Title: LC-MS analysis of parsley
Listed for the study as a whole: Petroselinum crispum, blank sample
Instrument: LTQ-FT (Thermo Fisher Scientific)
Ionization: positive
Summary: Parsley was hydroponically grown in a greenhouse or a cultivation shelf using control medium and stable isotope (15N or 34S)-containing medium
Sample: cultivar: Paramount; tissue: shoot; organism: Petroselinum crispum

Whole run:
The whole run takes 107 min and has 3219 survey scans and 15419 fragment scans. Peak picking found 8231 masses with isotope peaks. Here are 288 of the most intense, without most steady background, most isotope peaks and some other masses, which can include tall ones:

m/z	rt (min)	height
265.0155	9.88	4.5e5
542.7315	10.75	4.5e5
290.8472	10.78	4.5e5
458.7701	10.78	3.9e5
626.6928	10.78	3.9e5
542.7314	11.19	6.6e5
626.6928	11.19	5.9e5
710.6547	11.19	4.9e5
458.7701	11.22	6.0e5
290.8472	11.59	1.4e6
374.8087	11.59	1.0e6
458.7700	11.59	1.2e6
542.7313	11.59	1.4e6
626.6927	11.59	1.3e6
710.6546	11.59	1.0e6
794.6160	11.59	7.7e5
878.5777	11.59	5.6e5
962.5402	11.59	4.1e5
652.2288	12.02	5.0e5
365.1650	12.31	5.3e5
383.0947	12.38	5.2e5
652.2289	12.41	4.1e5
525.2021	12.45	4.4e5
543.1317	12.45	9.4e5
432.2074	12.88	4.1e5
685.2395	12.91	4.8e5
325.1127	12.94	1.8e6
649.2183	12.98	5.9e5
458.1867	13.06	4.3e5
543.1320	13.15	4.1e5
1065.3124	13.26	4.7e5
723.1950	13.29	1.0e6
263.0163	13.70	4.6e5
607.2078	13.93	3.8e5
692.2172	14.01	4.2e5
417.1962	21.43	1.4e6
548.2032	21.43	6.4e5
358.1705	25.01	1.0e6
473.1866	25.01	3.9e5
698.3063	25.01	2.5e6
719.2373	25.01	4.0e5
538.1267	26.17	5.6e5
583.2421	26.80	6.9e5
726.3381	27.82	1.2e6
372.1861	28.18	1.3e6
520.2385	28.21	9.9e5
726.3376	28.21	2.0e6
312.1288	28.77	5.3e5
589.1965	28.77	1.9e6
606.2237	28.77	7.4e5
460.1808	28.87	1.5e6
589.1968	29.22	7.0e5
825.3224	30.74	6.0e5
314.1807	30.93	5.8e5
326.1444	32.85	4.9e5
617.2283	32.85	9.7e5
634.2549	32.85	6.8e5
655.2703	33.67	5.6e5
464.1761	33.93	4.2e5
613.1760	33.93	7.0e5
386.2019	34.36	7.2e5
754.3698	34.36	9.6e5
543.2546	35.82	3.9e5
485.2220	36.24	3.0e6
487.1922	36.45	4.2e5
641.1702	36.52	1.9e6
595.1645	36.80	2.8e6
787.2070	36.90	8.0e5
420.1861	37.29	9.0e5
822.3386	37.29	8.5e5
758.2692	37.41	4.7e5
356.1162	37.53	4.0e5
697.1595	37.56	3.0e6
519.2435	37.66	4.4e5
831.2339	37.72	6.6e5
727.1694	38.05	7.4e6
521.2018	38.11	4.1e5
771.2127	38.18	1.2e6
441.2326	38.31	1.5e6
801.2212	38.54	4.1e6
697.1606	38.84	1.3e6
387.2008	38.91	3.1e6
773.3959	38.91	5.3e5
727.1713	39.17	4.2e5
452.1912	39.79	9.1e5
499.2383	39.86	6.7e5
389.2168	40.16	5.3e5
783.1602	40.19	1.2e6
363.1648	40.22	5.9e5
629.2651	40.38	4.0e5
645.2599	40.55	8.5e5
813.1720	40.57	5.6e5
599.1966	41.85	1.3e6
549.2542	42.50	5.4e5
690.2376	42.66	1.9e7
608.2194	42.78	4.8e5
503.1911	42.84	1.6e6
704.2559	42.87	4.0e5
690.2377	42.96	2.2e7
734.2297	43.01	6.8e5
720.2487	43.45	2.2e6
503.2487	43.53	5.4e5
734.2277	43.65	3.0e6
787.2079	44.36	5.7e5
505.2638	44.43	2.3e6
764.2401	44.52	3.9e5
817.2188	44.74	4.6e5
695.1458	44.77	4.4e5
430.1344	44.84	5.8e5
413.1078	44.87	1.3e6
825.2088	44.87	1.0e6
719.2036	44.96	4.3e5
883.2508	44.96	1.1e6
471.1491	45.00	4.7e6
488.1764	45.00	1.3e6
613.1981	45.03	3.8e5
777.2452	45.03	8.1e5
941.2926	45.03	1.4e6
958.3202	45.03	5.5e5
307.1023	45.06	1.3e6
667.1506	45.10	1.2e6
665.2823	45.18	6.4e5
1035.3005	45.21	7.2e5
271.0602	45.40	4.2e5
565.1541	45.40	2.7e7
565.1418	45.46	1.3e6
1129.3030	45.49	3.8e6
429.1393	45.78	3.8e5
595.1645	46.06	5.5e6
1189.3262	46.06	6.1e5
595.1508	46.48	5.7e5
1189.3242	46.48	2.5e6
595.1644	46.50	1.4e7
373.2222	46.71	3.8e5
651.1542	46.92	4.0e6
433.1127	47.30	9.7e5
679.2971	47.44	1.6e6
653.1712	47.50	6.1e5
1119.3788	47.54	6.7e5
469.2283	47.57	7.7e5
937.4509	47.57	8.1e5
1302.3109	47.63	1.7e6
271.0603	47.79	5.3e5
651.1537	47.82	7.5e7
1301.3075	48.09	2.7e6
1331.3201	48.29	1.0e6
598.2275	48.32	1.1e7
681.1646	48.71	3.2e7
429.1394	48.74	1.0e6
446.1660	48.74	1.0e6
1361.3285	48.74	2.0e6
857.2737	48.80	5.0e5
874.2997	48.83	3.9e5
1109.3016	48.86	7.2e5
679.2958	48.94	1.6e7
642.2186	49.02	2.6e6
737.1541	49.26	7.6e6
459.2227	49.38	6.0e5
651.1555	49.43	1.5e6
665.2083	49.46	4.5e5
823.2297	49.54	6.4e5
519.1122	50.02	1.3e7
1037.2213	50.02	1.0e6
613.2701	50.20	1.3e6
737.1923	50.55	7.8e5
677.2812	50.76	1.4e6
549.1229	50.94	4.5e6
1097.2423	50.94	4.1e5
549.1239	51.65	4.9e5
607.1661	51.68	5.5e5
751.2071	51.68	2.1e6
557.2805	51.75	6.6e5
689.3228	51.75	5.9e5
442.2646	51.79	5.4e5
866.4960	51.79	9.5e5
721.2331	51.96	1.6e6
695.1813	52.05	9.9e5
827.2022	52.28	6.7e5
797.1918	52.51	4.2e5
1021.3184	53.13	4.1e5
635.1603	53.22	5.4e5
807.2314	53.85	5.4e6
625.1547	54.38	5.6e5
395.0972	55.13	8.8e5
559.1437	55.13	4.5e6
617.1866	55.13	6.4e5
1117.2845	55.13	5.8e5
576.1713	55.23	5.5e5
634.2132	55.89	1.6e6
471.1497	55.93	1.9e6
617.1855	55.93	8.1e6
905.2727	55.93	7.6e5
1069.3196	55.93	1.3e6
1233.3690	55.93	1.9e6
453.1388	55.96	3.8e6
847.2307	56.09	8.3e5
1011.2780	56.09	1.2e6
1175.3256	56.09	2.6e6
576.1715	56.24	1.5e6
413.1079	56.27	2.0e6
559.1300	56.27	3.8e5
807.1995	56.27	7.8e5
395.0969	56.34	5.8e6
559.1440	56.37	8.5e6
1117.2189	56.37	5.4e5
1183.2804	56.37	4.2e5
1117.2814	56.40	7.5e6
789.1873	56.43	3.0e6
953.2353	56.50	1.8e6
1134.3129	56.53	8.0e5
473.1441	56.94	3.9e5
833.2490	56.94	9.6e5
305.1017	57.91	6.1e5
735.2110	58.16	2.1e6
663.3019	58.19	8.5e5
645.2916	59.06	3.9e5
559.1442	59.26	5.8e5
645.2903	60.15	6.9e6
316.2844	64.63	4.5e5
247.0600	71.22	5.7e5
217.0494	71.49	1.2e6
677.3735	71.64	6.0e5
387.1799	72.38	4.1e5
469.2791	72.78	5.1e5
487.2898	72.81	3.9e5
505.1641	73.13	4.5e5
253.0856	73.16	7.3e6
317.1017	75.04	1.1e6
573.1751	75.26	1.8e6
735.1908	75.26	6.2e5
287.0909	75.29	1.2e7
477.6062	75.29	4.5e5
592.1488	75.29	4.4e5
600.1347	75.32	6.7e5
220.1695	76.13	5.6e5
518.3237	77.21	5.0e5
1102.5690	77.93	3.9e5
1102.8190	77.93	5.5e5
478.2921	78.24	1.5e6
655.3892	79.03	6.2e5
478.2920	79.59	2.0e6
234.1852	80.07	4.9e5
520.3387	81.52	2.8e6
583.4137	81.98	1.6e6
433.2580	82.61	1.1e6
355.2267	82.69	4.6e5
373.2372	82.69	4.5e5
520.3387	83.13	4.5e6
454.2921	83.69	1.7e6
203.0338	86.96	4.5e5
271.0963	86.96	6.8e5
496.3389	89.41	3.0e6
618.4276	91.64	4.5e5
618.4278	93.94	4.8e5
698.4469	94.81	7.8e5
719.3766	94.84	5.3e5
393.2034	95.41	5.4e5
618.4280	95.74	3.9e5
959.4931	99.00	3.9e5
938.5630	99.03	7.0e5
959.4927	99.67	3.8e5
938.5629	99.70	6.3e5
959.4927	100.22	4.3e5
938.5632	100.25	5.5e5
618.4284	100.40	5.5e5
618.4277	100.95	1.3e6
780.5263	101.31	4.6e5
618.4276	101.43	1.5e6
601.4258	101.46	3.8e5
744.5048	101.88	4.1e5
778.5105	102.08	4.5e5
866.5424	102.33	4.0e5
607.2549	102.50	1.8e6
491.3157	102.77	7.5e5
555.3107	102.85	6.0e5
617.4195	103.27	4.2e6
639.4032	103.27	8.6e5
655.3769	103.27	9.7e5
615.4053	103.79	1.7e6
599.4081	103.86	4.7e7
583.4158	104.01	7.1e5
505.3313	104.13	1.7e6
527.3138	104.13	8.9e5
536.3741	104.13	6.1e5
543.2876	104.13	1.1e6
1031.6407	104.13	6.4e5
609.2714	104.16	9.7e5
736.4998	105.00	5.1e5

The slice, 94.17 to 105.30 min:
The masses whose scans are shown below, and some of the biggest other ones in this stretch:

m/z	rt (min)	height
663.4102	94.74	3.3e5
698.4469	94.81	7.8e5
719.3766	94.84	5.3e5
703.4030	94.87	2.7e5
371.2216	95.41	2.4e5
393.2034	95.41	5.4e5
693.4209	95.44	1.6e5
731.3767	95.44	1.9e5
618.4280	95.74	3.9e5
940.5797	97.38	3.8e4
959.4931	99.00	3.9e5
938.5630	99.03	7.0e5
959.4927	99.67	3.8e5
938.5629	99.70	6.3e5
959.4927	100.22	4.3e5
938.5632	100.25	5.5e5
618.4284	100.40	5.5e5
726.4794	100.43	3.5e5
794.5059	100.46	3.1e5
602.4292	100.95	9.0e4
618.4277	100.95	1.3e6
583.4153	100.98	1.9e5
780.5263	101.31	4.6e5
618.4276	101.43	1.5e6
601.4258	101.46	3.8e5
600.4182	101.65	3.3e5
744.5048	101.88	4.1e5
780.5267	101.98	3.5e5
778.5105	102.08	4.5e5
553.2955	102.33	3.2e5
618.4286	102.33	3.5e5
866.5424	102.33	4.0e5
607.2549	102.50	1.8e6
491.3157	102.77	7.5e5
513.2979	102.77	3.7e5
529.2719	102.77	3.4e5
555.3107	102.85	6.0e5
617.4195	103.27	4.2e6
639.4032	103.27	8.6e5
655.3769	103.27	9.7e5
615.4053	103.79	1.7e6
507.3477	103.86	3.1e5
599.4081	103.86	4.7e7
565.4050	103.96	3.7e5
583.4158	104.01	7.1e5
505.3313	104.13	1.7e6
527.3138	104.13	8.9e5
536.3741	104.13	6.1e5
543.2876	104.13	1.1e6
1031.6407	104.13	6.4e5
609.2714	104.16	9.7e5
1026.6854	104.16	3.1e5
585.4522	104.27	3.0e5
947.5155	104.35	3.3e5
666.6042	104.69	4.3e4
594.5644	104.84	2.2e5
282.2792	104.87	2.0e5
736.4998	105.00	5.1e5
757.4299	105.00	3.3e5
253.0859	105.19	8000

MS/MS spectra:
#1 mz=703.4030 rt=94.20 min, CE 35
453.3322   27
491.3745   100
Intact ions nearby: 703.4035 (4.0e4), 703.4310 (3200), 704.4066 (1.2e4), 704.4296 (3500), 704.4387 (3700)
Tentative formulas, best first: C32H64O14P+ 0.64; C37H60NaO11+ 0.35. If right, neutral C32H63O14P, [M+H]+. If C32H64O14P+: assigned ions: 491.3745 C30H51O5+, 453.3322 C23H50O6P+.

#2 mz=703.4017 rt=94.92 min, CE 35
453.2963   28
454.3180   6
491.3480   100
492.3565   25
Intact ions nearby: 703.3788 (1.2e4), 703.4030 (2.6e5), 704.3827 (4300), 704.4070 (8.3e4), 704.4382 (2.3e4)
Tentative formulas, best first: C34H59N2O13+ 0.19.

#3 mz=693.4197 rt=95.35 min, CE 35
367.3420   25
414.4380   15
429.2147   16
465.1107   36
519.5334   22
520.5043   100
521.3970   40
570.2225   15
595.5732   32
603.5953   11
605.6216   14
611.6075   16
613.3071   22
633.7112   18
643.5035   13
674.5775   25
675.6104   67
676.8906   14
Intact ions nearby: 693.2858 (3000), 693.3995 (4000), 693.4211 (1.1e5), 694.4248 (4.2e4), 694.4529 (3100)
Tentative composition C38H61O11+. Some main peaks are unassigned, so the spectrum may be mixed.

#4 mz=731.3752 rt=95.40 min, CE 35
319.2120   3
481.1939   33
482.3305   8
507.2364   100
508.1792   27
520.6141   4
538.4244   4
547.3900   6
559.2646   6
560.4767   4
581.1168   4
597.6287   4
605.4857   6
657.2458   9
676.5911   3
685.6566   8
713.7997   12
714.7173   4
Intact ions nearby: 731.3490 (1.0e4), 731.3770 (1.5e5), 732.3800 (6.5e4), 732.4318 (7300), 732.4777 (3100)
Tentative formulas, best first: C38H55N2O12+ 0.20.

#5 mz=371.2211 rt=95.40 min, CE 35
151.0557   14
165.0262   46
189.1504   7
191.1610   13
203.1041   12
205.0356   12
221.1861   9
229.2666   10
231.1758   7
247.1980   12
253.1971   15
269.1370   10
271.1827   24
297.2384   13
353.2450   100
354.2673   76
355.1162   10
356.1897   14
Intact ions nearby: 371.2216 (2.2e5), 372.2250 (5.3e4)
Tentative composition C23H31O4+. This scan alone may not settle the call. Some main peaks are unassigned, so the spectrum may be mixed.

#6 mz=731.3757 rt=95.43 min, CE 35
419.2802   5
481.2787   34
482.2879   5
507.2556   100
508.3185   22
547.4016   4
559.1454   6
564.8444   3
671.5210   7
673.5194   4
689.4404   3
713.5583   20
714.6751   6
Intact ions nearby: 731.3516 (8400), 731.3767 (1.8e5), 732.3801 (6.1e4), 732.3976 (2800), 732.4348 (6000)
Tentative formulas, best first: C41H56NaO10+ 0.12.

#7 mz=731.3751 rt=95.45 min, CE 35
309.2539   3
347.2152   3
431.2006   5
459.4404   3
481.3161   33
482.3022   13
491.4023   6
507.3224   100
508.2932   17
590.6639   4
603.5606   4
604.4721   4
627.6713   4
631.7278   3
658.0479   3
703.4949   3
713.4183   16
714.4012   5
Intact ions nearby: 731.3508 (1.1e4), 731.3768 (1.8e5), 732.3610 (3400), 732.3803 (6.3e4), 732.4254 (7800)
Tentative formulas, best first: C33H60N2NaO12S+ 0.24.

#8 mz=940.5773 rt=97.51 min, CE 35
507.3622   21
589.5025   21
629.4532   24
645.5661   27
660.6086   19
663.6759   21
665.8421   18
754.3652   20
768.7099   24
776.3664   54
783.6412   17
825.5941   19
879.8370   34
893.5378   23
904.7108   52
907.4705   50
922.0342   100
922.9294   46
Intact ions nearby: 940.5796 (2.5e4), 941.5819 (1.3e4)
Tentative composition C53H82NO13+. Some main peaks are unassigned, so the spectrum may be mixed.

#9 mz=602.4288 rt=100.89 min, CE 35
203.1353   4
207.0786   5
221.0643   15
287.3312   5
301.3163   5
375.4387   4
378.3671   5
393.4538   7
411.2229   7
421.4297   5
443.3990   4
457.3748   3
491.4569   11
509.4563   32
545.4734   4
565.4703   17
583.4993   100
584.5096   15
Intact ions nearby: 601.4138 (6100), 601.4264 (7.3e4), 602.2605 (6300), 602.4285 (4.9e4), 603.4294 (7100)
Tentative composition C40H57O4+. What was isolated is the M+1 isotope of that ion.

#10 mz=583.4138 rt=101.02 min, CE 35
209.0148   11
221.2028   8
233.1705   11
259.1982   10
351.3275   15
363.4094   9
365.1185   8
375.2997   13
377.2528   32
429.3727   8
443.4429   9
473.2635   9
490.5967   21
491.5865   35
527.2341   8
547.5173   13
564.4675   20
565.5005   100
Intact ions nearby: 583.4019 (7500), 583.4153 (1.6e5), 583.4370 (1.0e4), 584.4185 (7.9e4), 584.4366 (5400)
Tentative composition C40H55O3+. This ion alone may not settle the call. Some main peaks are unassigned, so the spectrum may be mixed.

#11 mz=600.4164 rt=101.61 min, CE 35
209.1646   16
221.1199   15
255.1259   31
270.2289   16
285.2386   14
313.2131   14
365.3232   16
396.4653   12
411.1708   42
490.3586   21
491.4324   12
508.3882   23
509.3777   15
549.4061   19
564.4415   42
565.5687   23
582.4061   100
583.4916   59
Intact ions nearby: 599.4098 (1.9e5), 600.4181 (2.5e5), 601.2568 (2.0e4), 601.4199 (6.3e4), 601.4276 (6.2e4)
Mass differences fit H2O to 582.4061, HCl to 564.4415.

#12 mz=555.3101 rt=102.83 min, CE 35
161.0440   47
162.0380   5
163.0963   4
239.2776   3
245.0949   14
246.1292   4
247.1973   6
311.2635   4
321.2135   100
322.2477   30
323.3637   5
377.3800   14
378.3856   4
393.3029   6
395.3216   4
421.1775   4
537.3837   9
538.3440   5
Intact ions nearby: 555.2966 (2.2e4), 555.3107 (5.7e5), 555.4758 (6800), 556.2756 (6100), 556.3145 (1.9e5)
Tentative formulas, best first: C28H47N2O7S+ 0.20.

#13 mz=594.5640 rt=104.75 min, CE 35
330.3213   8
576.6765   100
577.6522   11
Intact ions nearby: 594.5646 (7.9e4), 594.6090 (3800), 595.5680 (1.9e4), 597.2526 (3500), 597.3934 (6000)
Reads as inorganic or metal-containing ion. Confidence 0.80.

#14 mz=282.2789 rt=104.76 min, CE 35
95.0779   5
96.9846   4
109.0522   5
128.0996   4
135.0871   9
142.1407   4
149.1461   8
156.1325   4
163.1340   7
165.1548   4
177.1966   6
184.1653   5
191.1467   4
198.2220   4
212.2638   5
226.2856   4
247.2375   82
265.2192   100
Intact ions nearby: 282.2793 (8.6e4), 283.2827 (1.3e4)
Tentative composition C18H36NO+. This scan alone may not settle the call. Some main peaks are unassigned, so the spectrum may be mixed.

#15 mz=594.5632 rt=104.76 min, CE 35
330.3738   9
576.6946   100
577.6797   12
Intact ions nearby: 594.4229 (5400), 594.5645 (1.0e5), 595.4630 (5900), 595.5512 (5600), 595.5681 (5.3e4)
Reads as inorganic or metal-containing ion. This scan alone may not settle the call. Confidence 0.78.

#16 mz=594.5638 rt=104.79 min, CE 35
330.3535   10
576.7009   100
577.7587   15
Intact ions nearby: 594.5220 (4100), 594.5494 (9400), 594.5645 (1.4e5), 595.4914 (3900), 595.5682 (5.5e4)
Reads as inorganic or metal-containing ion. This scan alone may not settle the call. Confidence 0.78.

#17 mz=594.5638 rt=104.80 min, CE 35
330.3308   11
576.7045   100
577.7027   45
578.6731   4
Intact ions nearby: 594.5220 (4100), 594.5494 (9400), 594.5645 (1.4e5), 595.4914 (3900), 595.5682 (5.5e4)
Reads as inorganic or metal-containing ion. This scan alone may not settle the call. Confidence 0.78.

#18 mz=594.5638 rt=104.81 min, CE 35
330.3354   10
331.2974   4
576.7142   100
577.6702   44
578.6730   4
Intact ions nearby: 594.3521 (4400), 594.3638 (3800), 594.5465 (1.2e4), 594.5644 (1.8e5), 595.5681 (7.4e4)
Reads as inorganic or metal-containing ion. This scan alone may not settle the call. Confidence 0.78.

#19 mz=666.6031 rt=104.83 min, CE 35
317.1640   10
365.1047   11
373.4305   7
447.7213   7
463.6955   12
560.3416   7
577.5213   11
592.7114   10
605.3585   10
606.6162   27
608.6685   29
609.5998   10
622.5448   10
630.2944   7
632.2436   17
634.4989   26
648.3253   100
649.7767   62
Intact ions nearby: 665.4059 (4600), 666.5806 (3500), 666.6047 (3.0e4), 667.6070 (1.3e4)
Tentative composition C41H80NO5+. This scan alone may not settle the call. Some main peaks are unassigned, so the spectrum may be mixed.

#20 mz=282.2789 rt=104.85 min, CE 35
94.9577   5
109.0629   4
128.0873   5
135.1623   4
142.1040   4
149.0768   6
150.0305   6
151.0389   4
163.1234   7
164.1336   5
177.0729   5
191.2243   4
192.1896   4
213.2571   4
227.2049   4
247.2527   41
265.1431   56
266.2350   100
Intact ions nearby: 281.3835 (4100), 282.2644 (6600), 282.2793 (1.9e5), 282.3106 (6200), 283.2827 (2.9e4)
Tentative composition C18H36NO+. Some main peaks are unassigned, so the spectrum may be mixed.

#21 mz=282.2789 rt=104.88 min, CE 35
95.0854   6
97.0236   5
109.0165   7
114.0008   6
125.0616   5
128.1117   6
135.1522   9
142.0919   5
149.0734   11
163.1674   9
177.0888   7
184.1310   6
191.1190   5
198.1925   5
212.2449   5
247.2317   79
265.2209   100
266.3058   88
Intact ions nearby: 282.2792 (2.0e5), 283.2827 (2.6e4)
Tentative composition C18H36NO+. This scan alone may not settle the call. Some main peaks are unassigned, so the spectrum may be mixed.

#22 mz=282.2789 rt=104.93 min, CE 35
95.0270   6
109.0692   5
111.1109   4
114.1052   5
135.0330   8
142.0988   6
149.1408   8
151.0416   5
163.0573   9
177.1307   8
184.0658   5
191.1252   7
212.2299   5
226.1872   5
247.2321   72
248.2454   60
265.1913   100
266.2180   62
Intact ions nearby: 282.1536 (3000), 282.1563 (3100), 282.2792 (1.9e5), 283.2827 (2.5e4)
Tentative composition C18H36NO+. Some main peaks are unassigned, so the spectrum may be mixed.

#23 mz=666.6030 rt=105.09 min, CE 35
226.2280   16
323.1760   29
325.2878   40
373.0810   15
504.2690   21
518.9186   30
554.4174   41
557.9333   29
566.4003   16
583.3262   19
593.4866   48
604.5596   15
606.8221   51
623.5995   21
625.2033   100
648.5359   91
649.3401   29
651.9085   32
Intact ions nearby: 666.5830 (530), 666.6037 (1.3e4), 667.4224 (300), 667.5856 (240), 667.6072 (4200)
Tentative composition C41H80NO5+. This scan alone may not settle the call. Some main peaks are unassigned, so the spectrum may be mixed.

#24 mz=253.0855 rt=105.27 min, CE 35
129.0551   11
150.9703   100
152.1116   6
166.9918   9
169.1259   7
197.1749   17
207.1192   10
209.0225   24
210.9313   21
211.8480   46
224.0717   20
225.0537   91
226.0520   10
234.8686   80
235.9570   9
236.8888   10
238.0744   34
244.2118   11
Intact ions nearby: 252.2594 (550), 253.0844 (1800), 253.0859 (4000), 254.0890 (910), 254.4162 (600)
Mass differences fit C2H4 to 225.0537. By mass alone: 129.0551 C6H9O3+.

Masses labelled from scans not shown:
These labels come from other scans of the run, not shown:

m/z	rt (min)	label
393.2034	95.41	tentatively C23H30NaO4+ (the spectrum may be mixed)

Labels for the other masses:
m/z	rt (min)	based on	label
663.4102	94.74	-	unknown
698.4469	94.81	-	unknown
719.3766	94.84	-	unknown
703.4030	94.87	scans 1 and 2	unknown
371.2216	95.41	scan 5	tentatively C23H31O4+ (the spectrum may be mixed)
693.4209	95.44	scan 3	tentatively C38H61O11+ (the spectrum may be mixed)
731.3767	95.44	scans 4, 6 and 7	unknown
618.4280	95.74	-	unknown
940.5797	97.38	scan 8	tentatively C53H82NO13+ (the spectrum may be mixed)
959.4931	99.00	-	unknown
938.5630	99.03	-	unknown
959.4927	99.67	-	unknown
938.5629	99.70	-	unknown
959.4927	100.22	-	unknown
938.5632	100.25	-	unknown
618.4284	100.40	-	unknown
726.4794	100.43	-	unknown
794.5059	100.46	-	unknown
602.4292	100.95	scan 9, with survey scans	probably an isotope peak of 601.4262
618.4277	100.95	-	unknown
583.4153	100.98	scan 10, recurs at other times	tentatively C40H55O3+ (the spectrum may be mixed) (perhaps background, or a peak's tail)
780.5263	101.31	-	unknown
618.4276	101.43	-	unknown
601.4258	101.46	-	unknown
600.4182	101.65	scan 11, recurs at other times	unknown (perhaps background, or a peak's tail)
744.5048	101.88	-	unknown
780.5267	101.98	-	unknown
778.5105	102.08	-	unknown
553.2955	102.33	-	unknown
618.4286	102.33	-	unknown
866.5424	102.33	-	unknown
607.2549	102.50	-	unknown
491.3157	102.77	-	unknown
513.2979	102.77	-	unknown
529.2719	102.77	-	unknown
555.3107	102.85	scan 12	unknown
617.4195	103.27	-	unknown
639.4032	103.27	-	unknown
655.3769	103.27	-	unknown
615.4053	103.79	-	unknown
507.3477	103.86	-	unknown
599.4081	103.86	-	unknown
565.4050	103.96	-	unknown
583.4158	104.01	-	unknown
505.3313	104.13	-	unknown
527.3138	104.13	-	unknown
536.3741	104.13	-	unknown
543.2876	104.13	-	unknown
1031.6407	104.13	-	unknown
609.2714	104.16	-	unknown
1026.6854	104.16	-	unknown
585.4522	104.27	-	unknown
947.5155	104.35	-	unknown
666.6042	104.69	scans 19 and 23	tentatively C41H80NO5+ (the spectrum may be mixed)
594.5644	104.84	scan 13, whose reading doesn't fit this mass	unknown
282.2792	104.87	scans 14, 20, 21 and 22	tentatively C18H36NO+ (the spectrum may be mixed)
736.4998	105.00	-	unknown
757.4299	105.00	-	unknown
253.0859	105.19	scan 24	unknown